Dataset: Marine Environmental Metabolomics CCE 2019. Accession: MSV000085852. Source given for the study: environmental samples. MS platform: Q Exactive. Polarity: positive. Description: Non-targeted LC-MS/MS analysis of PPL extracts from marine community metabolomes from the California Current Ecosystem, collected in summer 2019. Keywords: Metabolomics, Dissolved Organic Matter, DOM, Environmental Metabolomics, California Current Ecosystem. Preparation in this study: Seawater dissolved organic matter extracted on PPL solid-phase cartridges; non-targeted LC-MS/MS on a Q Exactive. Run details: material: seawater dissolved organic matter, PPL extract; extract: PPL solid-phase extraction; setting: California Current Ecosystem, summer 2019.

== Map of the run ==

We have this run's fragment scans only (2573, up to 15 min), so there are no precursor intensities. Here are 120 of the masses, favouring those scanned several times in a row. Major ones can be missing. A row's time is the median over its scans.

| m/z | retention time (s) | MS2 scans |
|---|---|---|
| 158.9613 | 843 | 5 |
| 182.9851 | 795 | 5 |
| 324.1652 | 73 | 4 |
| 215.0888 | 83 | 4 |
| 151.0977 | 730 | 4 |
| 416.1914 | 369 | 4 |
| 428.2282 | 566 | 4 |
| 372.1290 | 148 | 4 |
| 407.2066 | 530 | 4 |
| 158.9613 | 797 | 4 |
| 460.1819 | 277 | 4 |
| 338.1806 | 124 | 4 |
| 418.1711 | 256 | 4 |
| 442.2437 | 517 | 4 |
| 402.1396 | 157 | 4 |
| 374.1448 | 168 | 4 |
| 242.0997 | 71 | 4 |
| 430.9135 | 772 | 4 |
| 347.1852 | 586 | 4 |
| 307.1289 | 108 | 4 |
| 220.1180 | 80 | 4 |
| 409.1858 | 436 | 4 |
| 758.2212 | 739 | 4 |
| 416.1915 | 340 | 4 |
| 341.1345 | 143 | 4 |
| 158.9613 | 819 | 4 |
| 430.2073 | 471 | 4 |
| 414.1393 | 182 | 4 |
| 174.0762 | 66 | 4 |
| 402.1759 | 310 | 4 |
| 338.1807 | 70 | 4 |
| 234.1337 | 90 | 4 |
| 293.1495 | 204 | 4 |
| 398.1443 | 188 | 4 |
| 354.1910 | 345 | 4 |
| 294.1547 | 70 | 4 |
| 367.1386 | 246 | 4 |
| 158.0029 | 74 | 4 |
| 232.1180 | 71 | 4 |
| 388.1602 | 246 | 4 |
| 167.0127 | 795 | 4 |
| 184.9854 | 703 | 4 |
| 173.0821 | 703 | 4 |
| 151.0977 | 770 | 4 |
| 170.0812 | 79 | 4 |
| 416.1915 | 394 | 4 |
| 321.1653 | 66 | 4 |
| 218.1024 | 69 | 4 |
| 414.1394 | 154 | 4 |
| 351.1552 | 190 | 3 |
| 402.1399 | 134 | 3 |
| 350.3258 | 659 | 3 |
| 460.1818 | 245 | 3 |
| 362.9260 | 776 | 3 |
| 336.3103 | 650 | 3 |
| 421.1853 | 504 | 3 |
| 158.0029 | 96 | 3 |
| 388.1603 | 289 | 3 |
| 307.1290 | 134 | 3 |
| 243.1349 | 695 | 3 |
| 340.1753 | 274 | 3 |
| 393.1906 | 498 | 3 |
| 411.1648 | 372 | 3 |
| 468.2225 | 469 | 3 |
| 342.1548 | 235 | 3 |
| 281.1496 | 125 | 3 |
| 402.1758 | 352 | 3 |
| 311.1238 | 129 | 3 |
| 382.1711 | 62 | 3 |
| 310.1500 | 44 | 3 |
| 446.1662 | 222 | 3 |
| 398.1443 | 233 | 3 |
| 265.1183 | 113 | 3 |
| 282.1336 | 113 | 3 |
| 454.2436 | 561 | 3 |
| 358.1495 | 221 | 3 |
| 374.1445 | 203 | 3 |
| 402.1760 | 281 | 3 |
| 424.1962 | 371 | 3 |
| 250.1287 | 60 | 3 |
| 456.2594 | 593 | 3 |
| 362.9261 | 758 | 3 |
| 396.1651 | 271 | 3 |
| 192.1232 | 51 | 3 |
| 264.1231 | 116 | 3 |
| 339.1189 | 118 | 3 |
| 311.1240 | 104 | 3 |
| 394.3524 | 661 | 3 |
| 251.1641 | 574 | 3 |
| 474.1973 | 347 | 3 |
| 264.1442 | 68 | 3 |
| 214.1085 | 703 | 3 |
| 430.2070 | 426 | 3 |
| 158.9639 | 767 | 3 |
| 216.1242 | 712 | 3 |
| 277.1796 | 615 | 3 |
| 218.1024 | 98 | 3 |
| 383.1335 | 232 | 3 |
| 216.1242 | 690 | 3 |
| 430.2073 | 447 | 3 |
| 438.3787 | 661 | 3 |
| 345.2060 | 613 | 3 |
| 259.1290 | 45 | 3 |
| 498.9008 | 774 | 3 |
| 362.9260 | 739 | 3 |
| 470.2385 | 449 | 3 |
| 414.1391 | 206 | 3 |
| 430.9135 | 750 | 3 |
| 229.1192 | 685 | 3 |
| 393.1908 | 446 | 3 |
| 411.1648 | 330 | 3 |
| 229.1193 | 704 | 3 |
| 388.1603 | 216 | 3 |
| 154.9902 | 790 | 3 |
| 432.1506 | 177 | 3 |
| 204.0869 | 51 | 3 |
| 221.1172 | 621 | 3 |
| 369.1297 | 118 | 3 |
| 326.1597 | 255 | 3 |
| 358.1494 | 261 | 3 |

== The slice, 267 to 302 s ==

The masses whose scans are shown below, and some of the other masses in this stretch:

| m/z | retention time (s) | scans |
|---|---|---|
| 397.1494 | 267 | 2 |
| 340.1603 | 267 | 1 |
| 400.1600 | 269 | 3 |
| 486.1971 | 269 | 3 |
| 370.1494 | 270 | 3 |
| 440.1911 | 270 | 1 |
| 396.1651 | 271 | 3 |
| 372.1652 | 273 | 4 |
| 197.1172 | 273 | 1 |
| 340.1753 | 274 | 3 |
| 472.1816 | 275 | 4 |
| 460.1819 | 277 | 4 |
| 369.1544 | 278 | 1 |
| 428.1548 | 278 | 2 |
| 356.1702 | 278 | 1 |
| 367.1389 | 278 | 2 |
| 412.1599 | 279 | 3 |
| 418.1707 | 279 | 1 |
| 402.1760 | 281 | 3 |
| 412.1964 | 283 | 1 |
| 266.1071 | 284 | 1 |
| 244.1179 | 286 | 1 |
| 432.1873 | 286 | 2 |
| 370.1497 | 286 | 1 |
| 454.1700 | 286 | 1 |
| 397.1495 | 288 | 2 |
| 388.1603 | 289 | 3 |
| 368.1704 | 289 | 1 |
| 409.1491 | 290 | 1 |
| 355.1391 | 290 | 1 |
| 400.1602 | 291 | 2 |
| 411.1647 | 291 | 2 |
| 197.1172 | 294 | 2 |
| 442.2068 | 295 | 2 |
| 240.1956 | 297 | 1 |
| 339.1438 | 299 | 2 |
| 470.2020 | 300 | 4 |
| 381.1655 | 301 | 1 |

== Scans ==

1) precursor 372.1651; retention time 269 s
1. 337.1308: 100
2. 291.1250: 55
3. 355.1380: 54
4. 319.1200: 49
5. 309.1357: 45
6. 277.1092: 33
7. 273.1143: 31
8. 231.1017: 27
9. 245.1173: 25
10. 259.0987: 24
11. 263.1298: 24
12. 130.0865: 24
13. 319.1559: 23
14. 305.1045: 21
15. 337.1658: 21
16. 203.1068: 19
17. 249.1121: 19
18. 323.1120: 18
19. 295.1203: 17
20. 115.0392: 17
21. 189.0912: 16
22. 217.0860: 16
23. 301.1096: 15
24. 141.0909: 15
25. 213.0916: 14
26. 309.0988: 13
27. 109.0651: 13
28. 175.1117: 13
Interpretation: Composition C17H26NO8+; not identified further. A better scan would help confirm this.

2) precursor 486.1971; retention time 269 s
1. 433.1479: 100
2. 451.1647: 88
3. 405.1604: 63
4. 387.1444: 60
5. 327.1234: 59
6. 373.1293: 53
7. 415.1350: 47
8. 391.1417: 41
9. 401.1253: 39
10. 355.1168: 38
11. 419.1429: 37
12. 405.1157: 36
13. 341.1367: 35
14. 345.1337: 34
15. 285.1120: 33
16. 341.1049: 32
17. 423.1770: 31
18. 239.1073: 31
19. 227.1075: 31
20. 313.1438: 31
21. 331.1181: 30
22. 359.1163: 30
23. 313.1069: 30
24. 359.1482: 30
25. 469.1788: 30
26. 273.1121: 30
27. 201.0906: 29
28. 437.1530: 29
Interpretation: Composition C22H32NO11+; not identified further.

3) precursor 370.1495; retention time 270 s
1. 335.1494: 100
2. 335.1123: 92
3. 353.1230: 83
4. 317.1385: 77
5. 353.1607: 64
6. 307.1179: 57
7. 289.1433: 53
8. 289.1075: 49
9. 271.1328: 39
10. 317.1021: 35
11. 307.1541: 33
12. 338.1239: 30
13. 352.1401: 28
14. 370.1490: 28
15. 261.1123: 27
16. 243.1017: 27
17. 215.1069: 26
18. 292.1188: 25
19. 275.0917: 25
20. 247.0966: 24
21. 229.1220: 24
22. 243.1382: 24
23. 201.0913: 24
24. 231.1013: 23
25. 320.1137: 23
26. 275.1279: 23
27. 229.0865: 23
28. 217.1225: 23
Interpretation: Composition C17H24NO8+; not identified further. Estimated probability 0.99.
Peak assignments:
- 370.1490 = C17H24NO8+ precursor
- 353.1230 = C17H21O8+ (NH3 lost)
- 352.1401 = C17H22NO7+ (H2O lost)
- 338.1239 = C16H20NO7+ (CH4O lost)
- 335.1123 = C17H19O7+ (H2O + NH3 lost)
- 320.1137 = C16H18NO6+
- 317.1021 = C17H17O6+ (2 H2O + NH3 lost)
- 307.1179 = C16H19O6+ (CH5NO2 lost)
- 292.1188 = C15H18NO5+ (C2H6O3 lost)
- 289.1075 = C16H17O5+
- 275.1279 = C16H19O4+ (CH5NO4 lost)
- 275.0917 = C15H15O5+
- 261.1123 = C15H17O4+ (C2H7NO4 lost)
- 247.0966 = C14H15O4+ (C3H9NO4 lost)
- 243.1382 = C16H19O2+ (CH5NO6 lost)
- 243.1017 = C15H15O3+
- 231.1013 = C14H15O3+ (C3H9NO5 lost)
- 229.1220 = C15H17O2+ (C2H7NO6 lost)
- 229.0865 = C14H13O3+
- 217.1225 = C14H17O2+ (C3H7NO6 lost)
- 215.1069 = C14H15O2+ (C3H9NO6 lost)
- 201.0913 = C13H13O2+ (C4H11NO6 lost)

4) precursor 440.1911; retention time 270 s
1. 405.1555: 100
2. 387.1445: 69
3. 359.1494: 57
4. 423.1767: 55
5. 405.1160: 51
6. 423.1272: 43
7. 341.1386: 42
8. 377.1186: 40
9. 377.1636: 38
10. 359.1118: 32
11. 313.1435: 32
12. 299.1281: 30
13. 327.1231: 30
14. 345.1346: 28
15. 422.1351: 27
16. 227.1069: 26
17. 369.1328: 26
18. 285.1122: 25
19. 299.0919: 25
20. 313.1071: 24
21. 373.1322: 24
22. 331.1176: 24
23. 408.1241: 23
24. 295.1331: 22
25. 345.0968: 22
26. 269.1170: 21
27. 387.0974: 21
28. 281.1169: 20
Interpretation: Losses from the precursor: H2O + NH3 to 405.1555. Candidate ion formulas, none certain: C21H30NO9+, score 0.21.

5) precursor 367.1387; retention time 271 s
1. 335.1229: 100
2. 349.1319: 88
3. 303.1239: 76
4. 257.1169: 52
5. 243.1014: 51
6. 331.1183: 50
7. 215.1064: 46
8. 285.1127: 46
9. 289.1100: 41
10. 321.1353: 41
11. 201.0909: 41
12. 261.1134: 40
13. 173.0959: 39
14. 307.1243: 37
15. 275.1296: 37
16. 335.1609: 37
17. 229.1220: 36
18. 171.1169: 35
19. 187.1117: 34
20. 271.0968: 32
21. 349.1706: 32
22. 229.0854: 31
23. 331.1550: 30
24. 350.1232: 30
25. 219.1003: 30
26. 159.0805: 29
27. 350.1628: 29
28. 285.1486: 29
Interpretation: Losses from the precursor: 2 H2O to 331.1183, CH2O2 to 321.1353, CH2O2 + H2O to 303.1239. Low-mass fragments fit 171.1169 C13H15+.

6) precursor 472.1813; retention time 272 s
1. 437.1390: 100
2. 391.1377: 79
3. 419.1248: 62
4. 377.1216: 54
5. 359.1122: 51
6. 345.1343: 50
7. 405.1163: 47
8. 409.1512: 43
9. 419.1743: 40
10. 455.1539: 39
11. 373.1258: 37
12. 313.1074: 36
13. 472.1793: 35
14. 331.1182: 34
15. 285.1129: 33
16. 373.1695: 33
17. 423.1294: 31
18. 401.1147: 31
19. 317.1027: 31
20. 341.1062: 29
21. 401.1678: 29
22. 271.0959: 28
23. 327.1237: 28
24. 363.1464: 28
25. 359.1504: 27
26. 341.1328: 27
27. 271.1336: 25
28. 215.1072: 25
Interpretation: Composition C21H30NO11+; not identified further.

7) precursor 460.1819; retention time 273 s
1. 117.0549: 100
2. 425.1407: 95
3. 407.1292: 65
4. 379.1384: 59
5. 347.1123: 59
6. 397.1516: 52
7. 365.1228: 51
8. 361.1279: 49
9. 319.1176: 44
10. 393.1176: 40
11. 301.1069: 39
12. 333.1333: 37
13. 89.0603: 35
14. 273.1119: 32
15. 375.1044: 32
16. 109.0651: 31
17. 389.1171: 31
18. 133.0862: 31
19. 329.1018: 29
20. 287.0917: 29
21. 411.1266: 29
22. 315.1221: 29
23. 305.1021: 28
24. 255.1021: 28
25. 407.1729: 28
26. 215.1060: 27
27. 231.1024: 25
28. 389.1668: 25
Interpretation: Ion C20H30NO11+, likely [M+NH4]+ of C20H26O11; structure open. Estimated probability 0.74.
Peak assignments:
- 397.1516 = C19H25O9+ (CH5NO2 lost)
- 393.1176 = C19H21O9+
- 379.1384 = C19H23O8+
- 365.1228 = C18H21O8+
- 361.1279 = C19H21O7+
- 347.1123 = C18H19O7+
- 333.1333 = C18H21O6+
- 329.1018 = C18H17O6+
- 319.1176 = C17H19O6+
- 315.1221 = C18H19O5+
- 301.1069 = C17H17O5+
- 231.1024 = C14H15O3+
- 133.0862 = C6H13O3+
- 117.0549 = C5H9O3+
- 109.0651 = C7H9O+
- 89.0603 = C4H9O2+

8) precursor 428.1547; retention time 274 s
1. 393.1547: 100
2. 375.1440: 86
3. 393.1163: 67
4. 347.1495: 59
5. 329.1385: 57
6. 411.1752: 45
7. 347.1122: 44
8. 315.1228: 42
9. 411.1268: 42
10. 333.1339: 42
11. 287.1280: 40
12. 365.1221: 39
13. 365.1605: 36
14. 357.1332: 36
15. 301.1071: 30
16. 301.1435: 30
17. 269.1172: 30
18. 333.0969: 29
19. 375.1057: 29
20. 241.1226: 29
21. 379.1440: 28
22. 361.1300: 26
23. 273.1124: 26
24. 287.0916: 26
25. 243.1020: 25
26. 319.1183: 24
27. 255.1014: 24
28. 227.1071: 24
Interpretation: Ion C19H26NO10+, likely [M+NH4]+ of C19H22O10; structure open.

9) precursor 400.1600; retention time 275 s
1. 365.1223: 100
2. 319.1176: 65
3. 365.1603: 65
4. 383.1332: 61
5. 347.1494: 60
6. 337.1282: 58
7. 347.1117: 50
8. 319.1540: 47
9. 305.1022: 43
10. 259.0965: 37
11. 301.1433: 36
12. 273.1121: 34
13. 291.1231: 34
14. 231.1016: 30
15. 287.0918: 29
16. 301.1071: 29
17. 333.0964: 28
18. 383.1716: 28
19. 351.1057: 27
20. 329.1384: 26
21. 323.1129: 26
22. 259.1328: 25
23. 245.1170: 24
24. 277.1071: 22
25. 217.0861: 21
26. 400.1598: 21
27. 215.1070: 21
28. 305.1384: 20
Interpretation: Ion C18H26NO9+, likely [M+NH4]+ of C18H22O9; structure open. Estimated probability 0.99.
Peak assignments:
- 400.1598 = C18H26NO9+ precursor
- 383.1332 = C18H23O9+ (NH3 lost)
- 337.1282 = C17H21O7+ (CH5NO2 lost)
- 333.0964 = C17H17O7+
- 323.1129 = C16H19O7+ (C2H7NO2 lost)
- 319.1176 = C17H19O6+
- 305.1384 = C17H21O5+ (CH5NO4 lost)
- 305.1022 = C16H17O6+
- 301.1071 = C17H17O5+
- 291.1231 = C16H19O5+ (C2H7NO4 lost)
- 287.0918 = C16H15O5+
- 277.1071 = C15H17O5+ (C3H9NO4 lost)
- 273.1121 = C16H17O4+
- 259.1328 = C16H19O3+ (C2H7NO6 lost)
- 259.0965 = C15H15O4+
- 245.1170 = C15H17O3+ (C3H9NO6 lost)
- 231.1016 = C14H15O3+ (C4H11NO6 lost)
- 217.0861 = C13H13O3+ (C5H13NO6 lost)
- 215.1070 = C14H15O2+ (C4H11NO7 lost)

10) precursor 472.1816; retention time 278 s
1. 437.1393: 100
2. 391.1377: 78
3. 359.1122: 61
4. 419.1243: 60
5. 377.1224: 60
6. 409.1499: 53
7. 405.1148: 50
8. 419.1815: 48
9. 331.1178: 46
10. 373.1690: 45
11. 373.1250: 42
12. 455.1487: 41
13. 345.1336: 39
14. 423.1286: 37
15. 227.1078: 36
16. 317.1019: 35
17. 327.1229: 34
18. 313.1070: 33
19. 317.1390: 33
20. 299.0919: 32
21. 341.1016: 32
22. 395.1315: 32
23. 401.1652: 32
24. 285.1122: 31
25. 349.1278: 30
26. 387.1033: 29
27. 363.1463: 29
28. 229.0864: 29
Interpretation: Composition C21H30NO11+; not identified further. Estimated probability 1.00.
Peak assignments:
- 423.1286 = C20H23O10+
- 419.1815 = C18H29NO10+•
- 409.1499 = C20H25O9+ (CH5NO2 lost)
- 377.1224 = C19H21O8+
- 363.1463 = C19H23O7+ (C2H7NO4 lost)
- 359.1122 = C19H19O7+
- 349.1278 = C18H21O7+ (C3H9NO4 lost)
- 345.1336 = C19H21O6+
- 341.1016 = C19H17O6+
- 331.1178 = C18H19O6+
- 327.1229 = C19H19O5+
- 317.1390 = C18H21O5+ (C3H9NO6 lost)
- 313.1070 = C18H17O5+
- 229.0864 = C14H13O3+
- 227.1078 = C15H15O2+

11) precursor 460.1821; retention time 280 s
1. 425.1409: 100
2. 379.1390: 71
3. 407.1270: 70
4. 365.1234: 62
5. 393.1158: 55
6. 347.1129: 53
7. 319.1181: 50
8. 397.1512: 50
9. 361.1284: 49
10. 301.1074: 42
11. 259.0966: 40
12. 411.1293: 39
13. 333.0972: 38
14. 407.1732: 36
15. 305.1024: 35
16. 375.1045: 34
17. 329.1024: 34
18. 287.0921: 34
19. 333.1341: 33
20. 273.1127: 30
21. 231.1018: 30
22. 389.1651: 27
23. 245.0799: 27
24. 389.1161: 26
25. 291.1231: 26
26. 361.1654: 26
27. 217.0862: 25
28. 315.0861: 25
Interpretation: Ion C20H30NO11+, likely [M+NH4]+ of C20H26O11; structure open. Estimated probability 0.95.
Peak assignments:
- 411.1293 = C19H23O10+
- 397.1512 = C19H25O9+ (CH5NO2 lost)
- 379.1390 = C19H23O8+
- 365.1234 = C18H21O8+
- 361.1284 = C19H21O7+
- 347.1129 = C18H19O7+
- 333.1341 = C18H21O6+
- 333.0972 = C17H17O7+
- 329.1024 = C18H17O6+
- 319.1181 = C17H19O6+
- 315.0861 = C17H15O6+
- 301.1074 = C17H17O5+
- 291.1231 = C16H19O5+ (C4H11NO6 lost)
- 231.1018 = C14H15O3+
- 217.0862 = C13H13O3+

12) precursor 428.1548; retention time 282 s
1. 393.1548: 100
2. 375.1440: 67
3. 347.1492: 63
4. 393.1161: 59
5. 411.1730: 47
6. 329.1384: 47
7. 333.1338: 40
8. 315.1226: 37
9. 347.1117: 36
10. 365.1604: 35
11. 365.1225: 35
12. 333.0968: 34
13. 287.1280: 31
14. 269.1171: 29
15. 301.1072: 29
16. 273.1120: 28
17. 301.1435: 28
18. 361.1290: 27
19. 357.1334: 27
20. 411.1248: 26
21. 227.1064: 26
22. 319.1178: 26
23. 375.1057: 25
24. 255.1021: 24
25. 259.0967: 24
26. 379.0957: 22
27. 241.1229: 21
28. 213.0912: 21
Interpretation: Ion C19H26NO10+, likely [M+NH4]+ of C19H22O10; structure open. Estimated probability 0.89.
Peak assignments:
- 365.1225 = C18H21O8+ (CH5NO2 lost)
- 333.1338 = C18H21O6+ (CH5NO4 lost)
- 333.0968 = C17H17O7+
- 319.1178 = C17H19O6+ (C2H7NO4 lost)
- 315.1226 = C18H19O5+
- 301.1435 = C18H21O4+ (CH5NO6 lost)
- 301.1072 = C17H17O5+
- 287.1280 = C17H19O4+ (C2H7NO6 lost)
- 273.1120 = C16H17O4+ (C3H9NO6 lost)
- 269.1171 = C17H17O3+
- 259.0967 = C15H15O4+ (C4H11NO6 lost)
- 255.1021 = C16H15O3+
- 241.1229 = C16H17O2+ (C3H9NO8 lost)
- 227.1064 = C15H15O2+
- 213.0912 = C14H13O2+

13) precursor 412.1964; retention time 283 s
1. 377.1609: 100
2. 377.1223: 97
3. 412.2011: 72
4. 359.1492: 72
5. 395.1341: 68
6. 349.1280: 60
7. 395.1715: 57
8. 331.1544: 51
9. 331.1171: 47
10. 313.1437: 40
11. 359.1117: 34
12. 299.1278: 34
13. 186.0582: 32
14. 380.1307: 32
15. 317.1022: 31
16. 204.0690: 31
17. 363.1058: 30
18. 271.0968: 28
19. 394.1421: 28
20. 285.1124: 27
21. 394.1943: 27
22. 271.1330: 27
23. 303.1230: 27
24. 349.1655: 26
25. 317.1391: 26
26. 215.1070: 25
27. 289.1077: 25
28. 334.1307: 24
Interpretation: Losses from the precursor: NH3 to 395.1715, H2O + NH3 to 377.1609.

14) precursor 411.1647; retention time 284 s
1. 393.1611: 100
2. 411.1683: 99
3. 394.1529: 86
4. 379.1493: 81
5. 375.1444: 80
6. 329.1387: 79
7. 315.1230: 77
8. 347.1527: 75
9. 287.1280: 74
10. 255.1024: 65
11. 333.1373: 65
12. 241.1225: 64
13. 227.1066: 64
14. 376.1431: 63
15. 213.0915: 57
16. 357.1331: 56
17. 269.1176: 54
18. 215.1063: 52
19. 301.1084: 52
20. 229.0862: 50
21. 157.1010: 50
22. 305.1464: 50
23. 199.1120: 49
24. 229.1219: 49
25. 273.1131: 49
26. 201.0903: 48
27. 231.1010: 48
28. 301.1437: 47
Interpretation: Ion C20H27O9+, likely [M+H]+ of C20H26O9; structure open. Estimated probability 0.82.
Peak assignments:
- 411.1683 = C20H27O9+ precursor
- 375.1444 = C20H23O7+ (2 H2O lost)
- 357.1331 = C20H21O6+ (3 H2O lost)
- 329.1387 = C19H21O5+
- 315.1230 = C18H19O5+
- 301.1437 = C18H21O4+ (C2H6O5 lost)
- 301.1084 = C17H17O5+
- 287.1280 = C17H19O4+ (C3H8O5 lost)
- 273.1131 = C16H17O4+ (C4H10O5 lost)
- 269.1176 = C17H17O3+
- 241.1225 = C16H17O2+ (C4H10O7 lost)
- 229.1219 = C15H17O2+ (C5H10O7 lost)
- 229.0862 = C14H13O3+ (C6H14O6 lost)
- 227.1066 = C15H15O2+ (C5H12O7 lost)
- 215.1063 = C14H15O2+ (C6H12O7 lost)
- 213.0915 = C14H13O2+ (C6H14O7 lost)
- 199.1120 = C14H15O+
- 157.1010 = C12H13+

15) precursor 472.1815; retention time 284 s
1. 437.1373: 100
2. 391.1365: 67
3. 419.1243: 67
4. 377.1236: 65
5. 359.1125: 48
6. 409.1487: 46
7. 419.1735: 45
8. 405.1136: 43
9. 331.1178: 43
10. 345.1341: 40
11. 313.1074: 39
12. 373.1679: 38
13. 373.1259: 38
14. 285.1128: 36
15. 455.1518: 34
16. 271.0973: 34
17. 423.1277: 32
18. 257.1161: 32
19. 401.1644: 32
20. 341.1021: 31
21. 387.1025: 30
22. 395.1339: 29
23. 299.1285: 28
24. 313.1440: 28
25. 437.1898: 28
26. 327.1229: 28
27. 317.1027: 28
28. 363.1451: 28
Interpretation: Ion C21H30NO11+, likely [M+NH4]+ of C21H26O11; structure open. Estimated probability 0.99.
Peak assignments:
- 409.1487 = C20H25O9+ (CH5NO2 lost)
- 395.1339 = C19H23O9+ (C2H7NO2 lost)
- 377.1236 = C19H21O8+
- 363.1451 = C19H23O7+ (C2H7NO4 lost)
- 359.1125 = C19H19O7+
- 345.1341 = C19H21O6+
- 341.1021 = C19H17O6+
- 331.1178 = C18H19O6+
- 327.1229 = C19H19O5+
- 313.1440 = C19H21O4+
- 313.1074 = C18H17O5+
- 299.1285 = C18H19O4+

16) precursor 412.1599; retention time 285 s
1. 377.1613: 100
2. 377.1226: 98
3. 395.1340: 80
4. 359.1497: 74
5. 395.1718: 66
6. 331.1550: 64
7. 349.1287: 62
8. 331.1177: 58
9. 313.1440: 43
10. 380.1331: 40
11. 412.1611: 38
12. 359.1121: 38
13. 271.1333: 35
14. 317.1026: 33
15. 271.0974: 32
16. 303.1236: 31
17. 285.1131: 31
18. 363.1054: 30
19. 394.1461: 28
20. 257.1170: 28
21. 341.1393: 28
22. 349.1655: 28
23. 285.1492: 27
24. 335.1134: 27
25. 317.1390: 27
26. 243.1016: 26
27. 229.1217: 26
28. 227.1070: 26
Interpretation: Ion C19H26NO9+, likely [M+NH4]+ of C19H22O9; structure open. Estimated probability 0.89.
Peak assignments:
- 412.1611 = C19H26NO9+ precursor
- 395.1340 = C19H23O9+ (NH3 lost)
- 377.1226 = C19H21O8+ (H2O + NH3 lost)
- 359.1121 = C19H19O7+ (2 H2O + NH3 lost)
- 349.1287 = C18H21O7+ (CH5NO2 lost)
- 335.1134 = C17H19O7+ (C2H7NO2 lost)
- 331.1177 = C18H19O6+
- 317.1390 = C18H21O5+ (CH5NO4 lost)
- 317.1026 = C17H17O6+
- 303.1236 = C17H19O5+ (C2H7NO4 lost)
- 285.1492 = C18H21O3+ (CH5NO6 lost)
- 285.1131 = C17H17O4+
- 271.1333 = C17H19O3+ (C2H7NO6 lost)
- 271.0974 = C16H15O4+
- 257.1170 = C16H17O3+ (C3H9NO6 lost)
- 243.1016 = C15H15O3+ (C4H11NO6 lost)
- 227.1070 = C15H15O2+ (C4H11NO7 lost)

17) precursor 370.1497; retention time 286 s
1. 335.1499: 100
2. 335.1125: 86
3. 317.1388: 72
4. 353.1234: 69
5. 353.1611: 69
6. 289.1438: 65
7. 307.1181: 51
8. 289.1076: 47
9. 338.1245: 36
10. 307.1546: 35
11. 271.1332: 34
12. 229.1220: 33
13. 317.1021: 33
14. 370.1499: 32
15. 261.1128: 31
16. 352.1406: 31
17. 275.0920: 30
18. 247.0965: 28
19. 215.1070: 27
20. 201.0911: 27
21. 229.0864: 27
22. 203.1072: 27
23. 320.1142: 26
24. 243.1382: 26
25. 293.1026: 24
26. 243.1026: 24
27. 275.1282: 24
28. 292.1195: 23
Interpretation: Composition C17H24NO8+; not identified further. Estimated probability 0.99.
Peak assignments:
- 370.1499 = C17H24NO8+ precursor
- 353.1234 = C17H21O8+ (NH3 lost)
- 352.1406 = C17H22NO7+ (H2O lost)
- 338.1245 = C16H20NO7+ (CH4O lost)
- 335.1125 = C17H19O7+ (H2O + NH3 lost)
- 320.1142 = C16H18NO6+
- 317.1021 = C17H17O6+ (2 H2O + NH3 lost)
- 307.1181 = C16H19O6+ (CH5NO2 lost)
- 293.1026 = C15H17O6+ (C2H7NO2 lost)
- 292.1195 = C15H18NO5+ (C2H6O3 lost)
- 289.1076 = C16H17O5+
- 275.1282 = C16H19O4+ (CH5NO4 lost)
- 275.0920 = C15H15O5+
- 261.1128 = C15H17O4+ (C2H7NO4 lost)
- 247.0965 = C14H15O4+ (C3H9NO4 lost)
- 243.1382 = C16H19O2+ (CH5NO6 lost)
- 243.1026 = C15H15O3+
- 229.1220 = C15H17O2+ (C2H7NO6 lost)
- 229.0864 = C14H13O3+
- 215.1070 = C14H15O2+ (C3H9NO6 lost)
- 203.1072 = C13H15O2+ (C4H9NO6 lost)
- 201.0911 = C13H13O2+ (C4H11NO6 lost)

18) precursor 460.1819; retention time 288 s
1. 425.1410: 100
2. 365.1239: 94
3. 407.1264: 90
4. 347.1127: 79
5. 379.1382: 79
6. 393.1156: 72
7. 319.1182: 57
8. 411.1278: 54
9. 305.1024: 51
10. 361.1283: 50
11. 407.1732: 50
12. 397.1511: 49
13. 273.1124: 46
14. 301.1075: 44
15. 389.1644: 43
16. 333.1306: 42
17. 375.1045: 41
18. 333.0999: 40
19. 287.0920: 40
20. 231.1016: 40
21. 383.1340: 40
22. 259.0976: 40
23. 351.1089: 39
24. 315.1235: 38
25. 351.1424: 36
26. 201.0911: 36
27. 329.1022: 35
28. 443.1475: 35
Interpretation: Ion C20H30NO11+, likely [M+NH4]+ of C20H26O11; structure open. Estimated probability 0.96.
Peak assignments:
- 411.1278 = C19H23O10+
- 397.1511 = C19H25O9+ (CH5NO2 lost)
- 383.1340 = C18H23O9+ (C2H7NO2 lost)
- 379.1382 = C19H23O8+
- 365.1239 = C18H21O8+
- 361.1283 = C19H21O7+
- 351.1089 = C17H19O8+
- 347.1127 = C18H19O7+
- 329.1022 = C18H17O6+
- 319.1182 = C17H19O6+
- 315.1235 = C18H19O5+
- 301.1075 = C17H17O5+
- 231.1016 = C14H15O3+
- 201.0911 = C13H13O2+

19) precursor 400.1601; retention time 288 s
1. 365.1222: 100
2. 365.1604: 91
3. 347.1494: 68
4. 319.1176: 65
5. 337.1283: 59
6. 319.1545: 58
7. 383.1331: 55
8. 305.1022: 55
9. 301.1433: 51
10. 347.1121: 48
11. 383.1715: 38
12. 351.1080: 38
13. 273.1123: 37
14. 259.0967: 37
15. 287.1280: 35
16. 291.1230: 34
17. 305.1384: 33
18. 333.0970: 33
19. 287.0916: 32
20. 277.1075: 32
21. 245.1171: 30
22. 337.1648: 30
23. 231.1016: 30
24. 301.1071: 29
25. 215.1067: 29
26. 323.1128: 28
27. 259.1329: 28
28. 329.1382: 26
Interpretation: Ion C18H26NO9+, likely [M+NH4]+ of C18H22O9; structure open. Estimated probability 0.99.
Peak assignments:
- 383.1331 = C18H23O9+ (NH3 lost)
- 351.1080 = C17H19O8+
- 347.1121 = C18H19O7+ (2 H2O + NH3 lost)
- 337.1283 = C17H21O7+ (CH5NO2 lost)
- 333.0970 = C17H17O7+
- 323.1128 = C16H19O7+ (C2H7NO2 lost)
- 319.1176 = C17H19O6+
- 305.1384 = C17H21O5+ (CH5NO4 lost)
- 305.1022 = C16H17O6+
- 301.1071 = C17H17O5+
- 291.1230 = C16H19O5+ (C2H7NO4 lost)
- 287.1280 = C17H19O4+
- 287.0916 = C16H15O5+
- 277.1075 = C15H17O5+ (C3H9NO4 lost)
- 273.1123 = C16H17O4+
- 259.1329 = C16H19O3+ (C2H7NO6 lost)
- 259.0967 = C15H15O4+
- 245.1171 = C15H17O3+ (C3H9NO6 lost)
- 231.1016 = C14H15O3+ (C4H11NO6 lost)
- 215.1067 = C14H15O2+ (C4H11NO7 lost)

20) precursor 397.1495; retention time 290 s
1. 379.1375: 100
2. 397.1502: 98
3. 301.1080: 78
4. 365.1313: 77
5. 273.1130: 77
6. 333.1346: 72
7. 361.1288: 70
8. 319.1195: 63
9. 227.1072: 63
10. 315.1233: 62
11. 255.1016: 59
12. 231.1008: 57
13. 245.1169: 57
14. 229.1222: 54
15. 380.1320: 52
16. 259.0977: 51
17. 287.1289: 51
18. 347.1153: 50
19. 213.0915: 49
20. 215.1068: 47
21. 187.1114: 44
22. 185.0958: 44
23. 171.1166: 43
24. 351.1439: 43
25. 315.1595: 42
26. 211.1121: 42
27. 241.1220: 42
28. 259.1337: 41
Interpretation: Ion C19H25O9+, likely [M+H]+ of C19H24O9; structure open. Estimated probability 0.94.
Peak assignments:
- 397.1502 = C19H25O9+ precursor
- 361.1288 = C19H21O7+ (2 H2O lost)
- 351.1439 = C18H23O7+ (CH2O2 lost)
- 333.1346 = C18H21O6+ (CH2O2 + H2O lost)
- 319.1195 = C17H19O6+ (C2H6O3 lost)
- 315.1233 = C18H19O5+
- 301.1080 = C17H17O5+
- 287.1289 = C17H19O4+ (C2H6O5 lost)
- 273.1130 = C16H17O4+ (C3H8O5 lost)
- 259.1337 = C16H19O3+ (C3H6O6 lost)
- 259.0977 = C15H15O4+ (C4H10O5 lost)
- 255.1016 = C16H15O3+
- 245.1169 = C15H17O3+ (C4H8O6 lost)
- 241.1220 = C16H17O2+ (C3H8O7 lost)
- 229.1222 = C15H17O2+ (C4H8O7 lost)
- 227.1072 = C15H15O2+ (C4H10O7 lost)
- 215.1068 = C14H15O2+ (C5H10O7 lost)
- 213.0915 = C14H13O2+ (C5H12O7 lost)
- 211.1121 = C15H15O+ (C4H10O8 lost)
- 187.1114 = C13H15O+
- 185.0958 = C13H13O+
- 171.1166 = C13H15+

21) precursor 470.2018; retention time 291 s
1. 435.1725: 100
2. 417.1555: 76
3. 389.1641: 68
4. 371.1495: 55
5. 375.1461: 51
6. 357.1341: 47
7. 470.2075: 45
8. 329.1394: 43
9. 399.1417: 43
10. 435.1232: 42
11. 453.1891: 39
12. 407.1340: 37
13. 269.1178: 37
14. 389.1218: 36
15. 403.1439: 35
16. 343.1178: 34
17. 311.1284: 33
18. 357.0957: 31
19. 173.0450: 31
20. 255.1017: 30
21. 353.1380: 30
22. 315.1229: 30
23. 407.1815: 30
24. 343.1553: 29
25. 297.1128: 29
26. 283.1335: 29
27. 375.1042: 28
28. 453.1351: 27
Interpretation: Composition C22H32NO10+; not identified further. Estimated probability 0.99.
Peak assignments:
- 470.2075 = C22H32NO10+ precursor
- 417.1555 = C22H25O8+ (2 H2O + NH3 lost)
- 407.1815 = C17H29NO10+•
- 407.1340 = C20H23O9+
- 375.1461 = C20H23O7+
- 371.1495 = C21H23O6+
- 357.1341 = C20H21O6+
- 353.1380 = C21H21O5+
- 343.1553 = C20H23O5+
- 343.1178 = C19H19O6+
- 329.1394 = C19H21O5+
- 311.1284 = C19H19O4+
- 255.1017 = C16H15O3+
- 173.0450 = C7H9O5+

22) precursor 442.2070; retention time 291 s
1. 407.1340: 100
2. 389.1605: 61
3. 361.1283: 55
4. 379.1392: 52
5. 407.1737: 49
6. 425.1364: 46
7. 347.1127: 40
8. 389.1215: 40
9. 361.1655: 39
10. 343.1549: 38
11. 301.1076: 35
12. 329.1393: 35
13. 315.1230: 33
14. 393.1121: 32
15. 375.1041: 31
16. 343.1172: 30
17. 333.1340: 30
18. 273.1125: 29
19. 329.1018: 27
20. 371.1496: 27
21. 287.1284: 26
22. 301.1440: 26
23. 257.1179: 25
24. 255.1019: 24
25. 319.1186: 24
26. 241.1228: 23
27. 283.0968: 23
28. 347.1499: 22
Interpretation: Ion C21H32NO9+, likely [M+NH4]+ of C21H28O9; structure open. Estimated probability 0.92.
Peak assignments:
- 389.1605 = C21H25O7+ (2 H2O + NH3 lost)
- 379.1392 = C19H23O8+
- 371.1496 = C21H23O6+
- 361.1655 = C20H25O6+
- 361.1283 = C19H21O7+
- 347.1499 = C19H23O6+
- 347.1127 = C18H19O7+
- 343.1549 = C20H23O5+
- 343.1172 = C19H19O6+
- 333.1340 = C18H21O6+
- 329.1393 = C19H21O5+
- 329.1018 = C18H17O6+
- 315.1230 = C18H19O5+
- 301.1440 = C18H21O4+
- 241.1228 = C16H17O2+

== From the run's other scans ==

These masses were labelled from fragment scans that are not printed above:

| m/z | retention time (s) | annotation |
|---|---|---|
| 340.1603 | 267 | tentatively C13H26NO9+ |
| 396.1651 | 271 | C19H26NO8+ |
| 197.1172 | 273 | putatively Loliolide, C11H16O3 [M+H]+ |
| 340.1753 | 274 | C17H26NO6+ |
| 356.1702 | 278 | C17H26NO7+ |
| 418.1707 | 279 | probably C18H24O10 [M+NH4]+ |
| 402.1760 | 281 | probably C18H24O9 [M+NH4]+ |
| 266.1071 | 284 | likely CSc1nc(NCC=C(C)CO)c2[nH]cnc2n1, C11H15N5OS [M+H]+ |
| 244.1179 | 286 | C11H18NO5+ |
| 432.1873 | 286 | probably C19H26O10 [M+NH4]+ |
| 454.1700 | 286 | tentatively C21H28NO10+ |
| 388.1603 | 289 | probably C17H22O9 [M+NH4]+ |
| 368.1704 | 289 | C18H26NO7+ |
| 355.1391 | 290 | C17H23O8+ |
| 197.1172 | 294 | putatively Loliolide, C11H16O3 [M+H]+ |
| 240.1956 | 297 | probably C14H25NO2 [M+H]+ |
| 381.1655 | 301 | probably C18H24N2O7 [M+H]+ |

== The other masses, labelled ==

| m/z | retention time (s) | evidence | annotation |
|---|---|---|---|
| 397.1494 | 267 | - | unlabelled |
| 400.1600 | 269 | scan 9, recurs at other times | probably C18H22O9 [M+NH4]+ (perhaps background, or a peak's tail) |
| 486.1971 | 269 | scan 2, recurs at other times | probably C22H32NO11+ (perhaps background, or a peak's tail) |
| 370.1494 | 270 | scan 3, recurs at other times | C17H24NO8+ (perhaps background, or a peak's tail) |
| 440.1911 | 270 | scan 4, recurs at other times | unlabelled (perhaps background, or a peak's tail) |
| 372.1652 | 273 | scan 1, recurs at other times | probably C17H26NO8+ (perhaps background, or a peak's tail) |
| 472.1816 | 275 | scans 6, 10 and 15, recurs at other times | probably C21H26O11 [M+NH4]+ (perhaps background, or a peak's tail) |
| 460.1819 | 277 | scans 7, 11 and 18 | probably C20H26O11 [M+NH4]+ |
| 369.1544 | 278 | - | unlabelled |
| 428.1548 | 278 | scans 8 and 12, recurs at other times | probably C19H22O10 [M+NH4]+ (perhaps background, or a peak's tail) |
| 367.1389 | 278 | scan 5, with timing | probably [M+H-H2O]+ of the molecule that gives 402.1760 (C18H24O9) |
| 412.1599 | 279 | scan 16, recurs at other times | probably C19H22O9 [M+NH4]+ (perhaps background, or a peak's tail) |
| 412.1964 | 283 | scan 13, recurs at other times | unlabelled (perhaps background, or a peak's tail) |
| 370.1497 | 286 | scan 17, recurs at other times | C17H24NO8+ (perhaps background, or a peak's tail) |
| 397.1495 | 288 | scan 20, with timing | probably [M+H-H2O]+ of the molecule that gives 432.1873 (C19H26O10) |
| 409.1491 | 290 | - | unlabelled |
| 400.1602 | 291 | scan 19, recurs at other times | probably C18H22O9 [M+NH4]+ (perhaps background, or a peak's tail) |
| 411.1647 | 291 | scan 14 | probably C20H26O9 [M+H]+ |
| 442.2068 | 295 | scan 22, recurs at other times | probably C21H28O9 [M+NH4]+ (perhaps background, or a peak's tail) |
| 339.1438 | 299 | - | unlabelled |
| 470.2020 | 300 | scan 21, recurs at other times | C22H32NO10+ (perhaps background, or a peak's tail) |

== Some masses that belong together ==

- At 281 s, 2 masses probably come from one molecule, C18H24O9: 402.1760 [M+NH4]+ and 367.1389 [M+H-H2O]+.
- At 286 s, 2 masses probably come from one molecule, C19H26O10: 432.1873 [M+NH4]+ and 397.1495 [M+H-H2O]+.